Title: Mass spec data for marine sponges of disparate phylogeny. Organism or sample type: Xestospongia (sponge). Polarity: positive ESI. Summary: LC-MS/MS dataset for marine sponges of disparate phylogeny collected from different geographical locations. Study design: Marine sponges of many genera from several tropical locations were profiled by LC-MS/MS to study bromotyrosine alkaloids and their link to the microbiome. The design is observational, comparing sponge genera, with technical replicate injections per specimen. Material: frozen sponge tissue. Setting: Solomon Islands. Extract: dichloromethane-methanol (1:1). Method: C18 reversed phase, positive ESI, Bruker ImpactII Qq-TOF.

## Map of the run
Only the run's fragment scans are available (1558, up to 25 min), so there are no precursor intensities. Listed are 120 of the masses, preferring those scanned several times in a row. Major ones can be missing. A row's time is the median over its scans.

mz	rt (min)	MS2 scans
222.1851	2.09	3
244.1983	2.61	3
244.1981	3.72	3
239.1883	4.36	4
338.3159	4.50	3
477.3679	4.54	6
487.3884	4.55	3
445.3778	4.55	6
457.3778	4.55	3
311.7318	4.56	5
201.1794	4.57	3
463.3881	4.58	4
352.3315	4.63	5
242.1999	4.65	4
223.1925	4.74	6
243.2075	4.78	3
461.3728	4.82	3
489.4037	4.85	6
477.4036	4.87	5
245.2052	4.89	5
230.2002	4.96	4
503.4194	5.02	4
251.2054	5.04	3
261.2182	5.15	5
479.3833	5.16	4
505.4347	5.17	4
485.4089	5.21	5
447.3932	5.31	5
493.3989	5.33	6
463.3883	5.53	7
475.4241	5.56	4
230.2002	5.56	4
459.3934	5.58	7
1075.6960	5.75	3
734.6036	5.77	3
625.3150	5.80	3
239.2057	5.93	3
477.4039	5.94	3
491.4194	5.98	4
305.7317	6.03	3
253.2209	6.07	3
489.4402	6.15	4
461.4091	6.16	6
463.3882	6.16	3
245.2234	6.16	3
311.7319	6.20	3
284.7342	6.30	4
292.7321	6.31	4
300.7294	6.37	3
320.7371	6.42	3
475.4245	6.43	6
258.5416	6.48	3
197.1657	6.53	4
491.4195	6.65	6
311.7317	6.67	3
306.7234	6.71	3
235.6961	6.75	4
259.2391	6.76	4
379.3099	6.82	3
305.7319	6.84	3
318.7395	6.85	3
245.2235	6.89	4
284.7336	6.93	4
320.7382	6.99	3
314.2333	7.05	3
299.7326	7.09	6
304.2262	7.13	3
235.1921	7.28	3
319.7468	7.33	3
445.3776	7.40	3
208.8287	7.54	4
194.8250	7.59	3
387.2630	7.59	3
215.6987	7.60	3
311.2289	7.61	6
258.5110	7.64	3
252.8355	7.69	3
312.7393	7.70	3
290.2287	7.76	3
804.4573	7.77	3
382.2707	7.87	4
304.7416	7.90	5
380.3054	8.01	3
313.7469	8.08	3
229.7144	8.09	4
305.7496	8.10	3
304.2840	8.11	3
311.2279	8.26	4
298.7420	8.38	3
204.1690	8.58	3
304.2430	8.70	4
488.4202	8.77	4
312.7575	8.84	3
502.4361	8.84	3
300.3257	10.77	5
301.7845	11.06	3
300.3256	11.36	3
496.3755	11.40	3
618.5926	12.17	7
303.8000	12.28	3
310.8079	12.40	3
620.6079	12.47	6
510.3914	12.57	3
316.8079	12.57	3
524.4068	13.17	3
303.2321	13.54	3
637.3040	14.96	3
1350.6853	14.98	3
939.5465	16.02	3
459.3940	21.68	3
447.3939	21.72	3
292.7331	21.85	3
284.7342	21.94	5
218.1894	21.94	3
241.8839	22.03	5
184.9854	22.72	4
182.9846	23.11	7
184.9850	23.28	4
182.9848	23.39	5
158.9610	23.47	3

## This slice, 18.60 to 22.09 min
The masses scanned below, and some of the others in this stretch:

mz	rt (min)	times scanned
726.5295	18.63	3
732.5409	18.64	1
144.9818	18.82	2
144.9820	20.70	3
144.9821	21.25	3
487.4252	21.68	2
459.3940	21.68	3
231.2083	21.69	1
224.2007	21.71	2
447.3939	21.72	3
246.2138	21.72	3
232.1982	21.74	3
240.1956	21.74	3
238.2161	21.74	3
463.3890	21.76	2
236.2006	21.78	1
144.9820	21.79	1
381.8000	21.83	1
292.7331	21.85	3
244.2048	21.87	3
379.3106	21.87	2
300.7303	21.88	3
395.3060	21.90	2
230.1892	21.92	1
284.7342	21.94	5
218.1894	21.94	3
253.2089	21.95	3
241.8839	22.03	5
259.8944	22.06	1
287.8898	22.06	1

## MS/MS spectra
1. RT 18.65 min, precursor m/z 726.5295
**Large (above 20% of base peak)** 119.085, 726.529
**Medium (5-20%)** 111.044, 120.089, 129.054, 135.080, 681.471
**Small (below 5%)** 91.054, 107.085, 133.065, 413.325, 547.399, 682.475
Neutral losses: C2H7N to 681.471. Fragments with one fitting formula: 119.085 C9H11+.

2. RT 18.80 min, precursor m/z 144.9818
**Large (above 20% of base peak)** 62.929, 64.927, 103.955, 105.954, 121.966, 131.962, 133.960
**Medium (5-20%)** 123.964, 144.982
Reads as inorganic or metal-containing ion. Estimated probability 0.80.

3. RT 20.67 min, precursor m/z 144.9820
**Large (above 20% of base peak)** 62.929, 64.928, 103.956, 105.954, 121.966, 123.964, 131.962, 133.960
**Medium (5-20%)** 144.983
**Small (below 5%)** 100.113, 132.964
Reads as inorganic or metal-containing ion. Estimated probability 0.80.

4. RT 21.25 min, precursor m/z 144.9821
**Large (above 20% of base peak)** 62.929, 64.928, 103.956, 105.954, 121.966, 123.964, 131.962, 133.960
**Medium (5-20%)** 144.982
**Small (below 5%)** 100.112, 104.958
Reads as inorganic or metal-containing ion. Estimated probability 0.80.

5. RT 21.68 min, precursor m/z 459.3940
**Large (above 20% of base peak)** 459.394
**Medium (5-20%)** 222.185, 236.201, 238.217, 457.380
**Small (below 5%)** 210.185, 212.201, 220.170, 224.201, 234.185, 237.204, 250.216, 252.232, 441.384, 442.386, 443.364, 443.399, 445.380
Ion C29H51N2O2+, likely [M+H]+ of C29H50N2O2; structure open. Estimated probability 0.98.
Peak assignments:
- m/z 459.394 precursor
- m/z 445.380 C28H49N2O2+
- m/z 443.364 C28H47N2O2+
- m/z 441.384 C29H49N2O+
- m/z 252.232 C16H30NO+
- m/z 250.216 C16H28NO+
- m/z 238.217 C15H28NO+
- m/z 236.201 C15H26NO+
- m/z 234.185 C15H24NO+
- m/z 224.201 C14H26NO+
- m/z 222.185 C14H24NO+
- m/z 220.170 C14H22NO+
- m/z 212.201 C13H26NO+
- m/z 210.185 C13H24NO+

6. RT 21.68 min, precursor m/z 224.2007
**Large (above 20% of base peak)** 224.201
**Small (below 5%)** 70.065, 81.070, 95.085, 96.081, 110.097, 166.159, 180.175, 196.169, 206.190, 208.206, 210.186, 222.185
The ion is C14H26NO+. Estimated probability 0.99.
Peak assignments:
- m/z 224.201 precursor
- m/z 210.186 C13H24NO+
- m/z 206.190 C14H24N+
- m/z 196.169 C12H22NO+
- m/z 180.175 C12H22N+
- m/z 166.159 C11H20N+
- m/z 110.097 C7H12N+
- m/z 96.081 C6H10N+
- m/z 95.085 C7H11+
- m/z 81.070 C6H9+
- m/z 70.065 C4H8N+

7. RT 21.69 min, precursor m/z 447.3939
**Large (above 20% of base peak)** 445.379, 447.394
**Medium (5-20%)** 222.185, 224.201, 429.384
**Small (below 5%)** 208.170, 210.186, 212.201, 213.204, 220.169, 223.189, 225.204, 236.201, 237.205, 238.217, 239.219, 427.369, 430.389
The ion is C28H51N2O2+. Estimated probability 0.99.
Peak assignments:
- m/z 447.394 precursor
- m/z 429.384 C28H49N2O+
- m/z 238.217 C15H28NO+
- m/z 236.201 C15H26NO+
- m/z 224.201 C14H26NO+
- m/z 222.185 C14H24NO+
- m/z 220.169 C14H22NO+
- m/z 212.201 C13H26NO+
- m/z 210.186 C13H24NO+

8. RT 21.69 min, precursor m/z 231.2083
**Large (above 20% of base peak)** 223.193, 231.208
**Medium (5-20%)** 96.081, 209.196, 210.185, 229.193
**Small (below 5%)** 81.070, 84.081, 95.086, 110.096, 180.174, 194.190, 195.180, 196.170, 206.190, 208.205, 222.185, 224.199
Fragments with one fitting formula: 95.086 C7H11+, 84.081 C5H10N+, 81.070 C6H9+.

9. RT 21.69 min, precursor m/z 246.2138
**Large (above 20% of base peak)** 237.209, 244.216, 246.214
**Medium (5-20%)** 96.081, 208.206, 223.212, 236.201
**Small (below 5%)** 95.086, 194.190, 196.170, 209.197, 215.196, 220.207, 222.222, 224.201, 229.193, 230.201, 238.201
No confident match or formula.

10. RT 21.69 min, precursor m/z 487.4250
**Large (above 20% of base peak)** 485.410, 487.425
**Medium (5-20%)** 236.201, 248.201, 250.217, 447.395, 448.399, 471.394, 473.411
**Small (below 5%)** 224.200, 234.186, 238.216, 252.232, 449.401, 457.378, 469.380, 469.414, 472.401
Ion C31H55N2O2+, likely [M+H]+ of C31H54N2O2; structure open. Estimated probability 0.91.
Peak assignments:
- m/z 487.425 precursor
- m/z 473.411 C30H53N2O2+
- m/z 471.394 C30H51N2O2+
- m/z 469.414 C31H53N2O+
- m/z 457.378 C29H49N2O2+
- m/z 447.395 C28H51N2O2+
- m/z 252.232 C16H30NO+
- m/z 250.217 C16H28NO+
- m/z 248.201 C16H26NO+
- m/z 238.216 C15H28NO+
- m/z 236.201 C15H26NO+
- m/z 234.186 C15H24NO+
- m/z 224.200 C14H26NO+

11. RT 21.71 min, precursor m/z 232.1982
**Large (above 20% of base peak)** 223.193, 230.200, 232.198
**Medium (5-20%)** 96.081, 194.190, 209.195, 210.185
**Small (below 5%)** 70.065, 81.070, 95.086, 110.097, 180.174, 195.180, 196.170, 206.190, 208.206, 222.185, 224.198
Not annotated.

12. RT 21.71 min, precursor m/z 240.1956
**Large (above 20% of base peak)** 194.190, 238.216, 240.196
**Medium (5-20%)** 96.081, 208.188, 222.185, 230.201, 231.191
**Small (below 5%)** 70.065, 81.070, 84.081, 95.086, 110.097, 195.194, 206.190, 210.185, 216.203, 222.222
Best ion formula, uncertain: C14H26NO2+.

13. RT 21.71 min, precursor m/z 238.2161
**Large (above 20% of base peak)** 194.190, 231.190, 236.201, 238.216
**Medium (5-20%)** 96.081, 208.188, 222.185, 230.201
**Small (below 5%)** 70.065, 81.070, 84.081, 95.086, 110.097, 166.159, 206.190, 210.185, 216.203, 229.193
Ion C15H28NO+, likely [M+H]+ of C15H27NO; structure open.

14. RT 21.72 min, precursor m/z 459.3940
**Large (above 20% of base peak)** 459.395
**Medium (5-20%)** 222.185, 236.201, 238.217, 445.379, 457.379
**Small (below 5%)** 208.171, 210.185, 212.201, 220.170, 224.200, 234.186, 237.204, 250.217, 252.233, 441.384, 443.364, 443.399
Ion C29H51N2O2+, likely [M+H]+ of C29H50N2O2; structure open. Estimated probability 0.98.
Peak assignments:
- m/z 459.395 precursor
- m/z 445.379 C28H49N2O2+
- m/z 443.364 C28H47N2O2+
- m/z 441.384 C29H49N2O+
- m/z 252.233 C16H30NO+
- m/z 250.217 C16H28NO+
- m/z 238.217 C15H28NO+
- m/z 236.201 C15H26NO+
- m/z 234.186 C15H24NO+
- m/z 224.200 C14H26NO+
- m/z 222.185 C14H24NO+
- m/z 220.170 C14H22NO+
- m/z 212.201 C13H26NO+
- m/z 210.185 C13H24NO+
- m/z 208.171 C13H22NO+

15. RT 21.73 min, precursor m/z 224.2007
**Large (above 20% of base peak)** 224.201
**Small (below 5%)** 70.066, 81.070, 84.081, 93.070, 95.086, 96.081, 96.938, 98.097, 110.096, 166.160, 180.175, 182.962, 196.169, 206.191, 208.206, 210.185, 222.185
The ion is C14H26NO+. Estimated probability 0.99.
Peak assignments:
- m/z 224.201 precursor
- m/z 210.185 C13H24NO+
- m/z 206.191 C14H24N+
- m/z 196.169 C12H22NO+
- m/z 180.175 C12H22N+
- m/z 166.160 C11H20N+
- m/z 110.096 C7H12N+
- m/z 98.097 C6H12N+
- m/z 96.081 C6H10N+
- m/z 95.086 C7H11+
- m/z 93.070 C7H9+
- m/z 84.081 C5H10N+
- m/z 81.070 C6H9+
- m/z 70.066 C4H8N+

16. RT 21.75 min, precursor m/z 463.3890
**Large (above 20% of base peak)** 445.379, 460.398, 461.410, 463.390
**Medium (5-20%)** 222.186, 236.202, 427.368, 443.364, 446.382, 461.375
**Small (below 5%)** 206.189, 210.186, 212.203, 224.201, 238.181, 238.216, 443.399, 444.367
Ion C28H51N2O3+, likely [M+H]+ of C28H50N2O3; structure open.

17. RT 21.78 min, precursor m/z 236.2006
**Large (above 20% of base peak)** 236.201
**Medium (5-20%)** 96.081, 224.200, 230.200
Ion C15H26NO+, likely [M+H]+ of C15H25NO; structure open. Estimated probability 0.88.
Peak assignments:
- m/z 236.201 precursor
- m/z 96.081 C6H10N+

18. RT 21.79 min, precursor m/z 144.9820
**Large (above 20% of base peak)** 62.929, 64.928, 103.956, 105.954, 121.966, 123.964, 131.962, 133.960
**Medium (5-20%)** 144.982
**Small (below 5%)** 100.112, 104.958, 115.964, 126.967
Reads as inorganic or metal-containing ion. Estimated probability 0.80.

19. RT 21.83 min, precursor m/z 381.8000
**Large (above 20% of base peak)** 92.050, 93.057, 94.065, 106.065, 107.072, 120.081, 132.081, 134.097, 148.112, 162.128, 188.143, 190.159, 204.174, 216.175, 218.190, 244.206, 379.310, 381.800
Fragments with one fitting formula: 162.128 C11H16N+, 148.112 C10H14N+, 134.097 C9H12N+, 132.081 C9H10N+, 106.065 C7H8N+, 94.065 C6H8N+, 92.050 C6H6N+.

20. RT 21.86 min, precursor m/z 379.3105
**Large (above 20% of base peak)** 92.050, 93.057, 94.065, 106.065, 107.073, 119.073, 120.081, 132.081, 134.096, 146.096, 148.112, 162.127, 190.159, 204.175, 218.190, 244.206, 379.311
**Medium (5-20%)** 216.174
The ion at 190.159 would be the monomer if this is a proton-bound dimer. Fragments with one fitting formula: 162.127 C11H16N+, 148.112 C10H14N+, 146.096 C10H12N+, 134.096 C9H12N+, 132.081 C9H10N+, 106.065 C7H8N+, 94.065 C6H8N+, 92.050 C6H6N+. Ranked ion formulas (unconfirmed): C26H39N2+, score 0.43.

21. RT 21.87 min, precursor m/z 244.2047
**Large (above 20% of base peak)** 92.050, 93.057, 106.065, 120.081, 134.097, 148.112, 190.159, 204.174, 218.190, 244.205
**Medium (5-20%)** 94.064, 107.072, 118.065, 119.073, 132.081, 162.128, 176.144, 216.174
Best ion formula, uncertain: C17H26N+. A better scan would help confirm this. Estimated probability 0.80.
Peak assignments:
- m/z 244.205 precursor
- m/z 218.190 C15H24N+
- m/z 216.174 C15H22N+
- m/z 204.174 C14H22N+
- m/z 176.144 C12H18N+
- m/z 162.128 C11H16N+
- m/z 148.112 C10H14N+
- m/z 134.097 C9H12N+
- m/z 132.081 C9H10N+
- m/z 118.065 C8H8N+
- m/z 106.065 C7H8N+
- m/z 94.064 C6H8N+
- m/z 92.050 C6H6N+

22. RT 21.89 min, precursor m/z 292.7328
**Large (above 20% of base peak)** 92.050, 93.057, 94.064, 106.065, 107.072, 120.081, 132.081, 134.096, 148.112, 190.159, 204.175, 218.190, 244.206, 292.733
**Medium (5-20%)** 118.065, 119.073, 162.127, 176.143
Fragments with one fitting formula: 92.050 C6H6N+.

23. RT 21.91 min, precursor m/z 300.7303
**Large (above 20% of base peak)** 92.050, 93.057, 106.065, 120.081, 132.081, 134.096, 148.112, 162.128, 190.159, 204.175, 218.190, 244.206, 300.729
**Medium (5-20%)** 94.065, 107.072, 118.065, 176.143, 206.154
Fragments with one fitting formula: 94.065 C6H8N+, 92.050 C6H6N+.

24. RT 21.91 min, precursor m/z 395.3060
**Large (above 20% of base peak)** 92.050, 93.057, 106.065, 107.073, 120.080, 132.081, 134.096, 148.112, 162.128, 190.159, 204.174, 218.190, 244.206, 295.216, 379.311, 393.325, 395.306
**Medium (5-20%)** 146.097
Ion C26H39N2O+, likely [M+H]+ of C26H38N2O; structure open. Estimated probability 0.71.
Peak assignments:
- m/z 395.306 precursor
- m/z 295.216 C20H27N2+
- m/z 244.206 C17H26N+
- m/z 218.190 C15H24N+
- m/z 204.174 C14H22N+
- m/z 162.128 C11H16N+
- m/z 148.112 C10H14N+
- m/z 146.097 C10H12N+
- m/z 134.096 C9H12N+
- m/z 132.081 C9H10N+
- m/z 106.065 C7H8N+
- m/z 92.050 C6H6N+

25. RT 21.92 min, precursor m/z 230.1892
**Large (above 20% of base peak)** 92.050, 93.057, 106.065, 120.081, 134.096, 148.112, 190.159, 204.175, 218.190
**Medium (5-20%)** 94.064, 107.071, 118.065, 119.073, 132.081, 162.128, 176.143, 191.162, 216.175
The ion is C16H24N+. Estimated probability 0.97.
Peak assignments:
- m/z 216.175 C15H22N+
- m/z 204.175 C14H22N+
- m/z 176.143 C12H18N+
- m/z 162.128 C11H16N+
- m/z 148.112 C10H14N+
- m/z 134.096 C9H12N+
- m/z 132.081 C9H10N+
- m/z 118.065 C8H8N+
- m/z 106.065 C7H8N+
- m/z 94.064 C6H8N+
- m/z 92.050 C6H6N+

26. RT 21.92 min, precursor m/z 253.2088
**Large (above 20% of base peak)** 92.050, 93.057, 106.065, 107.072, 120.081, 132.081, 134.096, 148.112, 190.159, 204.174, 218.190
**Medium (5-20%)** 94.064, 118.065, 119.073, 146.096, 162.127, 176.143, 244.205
No confident match or formula.

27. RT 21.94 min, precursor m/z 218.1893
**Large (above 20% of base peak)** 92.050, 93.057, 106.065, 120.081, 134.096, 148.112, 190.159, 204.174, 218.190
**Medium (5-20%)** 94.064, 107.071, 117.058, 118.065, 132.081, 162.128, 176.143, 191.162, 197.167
Ion C15H24N+, likely [M+H]+ of C15H23N; structure open. Estimated probability 0.86.
Peak assignments:
- m/z 218.190 precursor
- m/z 204.174 C14H22N+
- m/z 176.143 C12H18N+
- m/z 162.128 C11H16N+
- m/z 148.112 C10H14N+
- m/z 134.096 C9H12N+
- m/z 132.081 C9H10N+
- m/z 118.065 C8H8N+
- m/z 106.065 C7H8N+
- m/z 94.064 C6H8N+
- m/z 92.050 C6H6N+

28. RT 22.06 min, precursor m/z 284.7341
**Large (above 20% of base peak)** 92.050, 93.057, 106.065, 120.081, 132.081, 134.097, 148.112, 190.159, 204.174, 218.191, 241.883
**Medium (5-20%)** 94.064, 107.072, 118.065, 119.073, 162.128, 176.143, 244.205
Unassigned.

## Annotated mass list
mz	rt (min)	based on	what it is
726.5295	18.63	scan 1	unlabelled
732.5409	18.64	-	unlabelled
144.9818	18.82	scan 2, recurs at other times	probably an inorganic or metal-containing ion (perhaps background, or a peak's tail)
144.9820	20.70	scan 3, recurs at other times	probably an inorganic or metal-containing ion (perhaps background, or a peak's tail)
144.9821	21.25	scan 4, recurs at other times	probably an inorganic or metal-containing ion (perhaps background, or a peak's tail)
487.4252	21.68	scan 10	probably C31H54N2O2 [M+H]+
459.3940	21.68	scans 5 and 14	probably C29H50N2O2 [M+H]+
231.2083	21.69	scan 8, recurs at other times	unlabelled (perhaps background, or a peak's tail)
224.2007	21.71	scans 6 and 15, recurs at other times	C14H26NO+ (perhaps background, or a peak's tail)
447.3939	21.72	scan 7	C28H51N2O2+
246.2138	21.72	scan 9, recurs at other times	unlabelled (perhaps background, or a peak's tail)
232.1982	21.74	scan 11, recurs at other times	unlabelled (perhaps background, or a peak's tail)
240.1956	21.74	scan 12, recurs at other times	tentatively C14H26NO2+ (perhaps background, or a peak's tail)
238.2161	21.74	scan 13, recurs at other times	probably C15H27NO [M+H]+ (perhaps background, or a peak's tail)
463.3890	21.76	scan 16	probably C28H50N2O3 [M+H]+
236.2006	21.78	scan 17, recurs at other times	probably C15H25NO [M+H]+ (perhaps background, or a peak's tail)
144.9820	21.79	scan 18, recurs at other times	probably an inorganic or metal-containing ion (perhaps background, or a peak's tail)
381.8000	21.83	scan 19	unlabelled
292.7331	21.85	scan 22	unlabelled
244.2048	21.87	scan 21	tentatively C17H26N+
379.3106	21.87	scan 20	unlabelled
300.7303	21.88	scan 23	unlabelled
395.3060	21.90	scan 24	probably C26H38N2O [M+H]+
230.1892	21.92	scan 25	C16H24N+
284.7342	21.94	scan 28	unlabelled
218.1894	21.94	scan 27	probably C15H23N [M+H]+
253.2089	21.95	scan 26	unlabelled
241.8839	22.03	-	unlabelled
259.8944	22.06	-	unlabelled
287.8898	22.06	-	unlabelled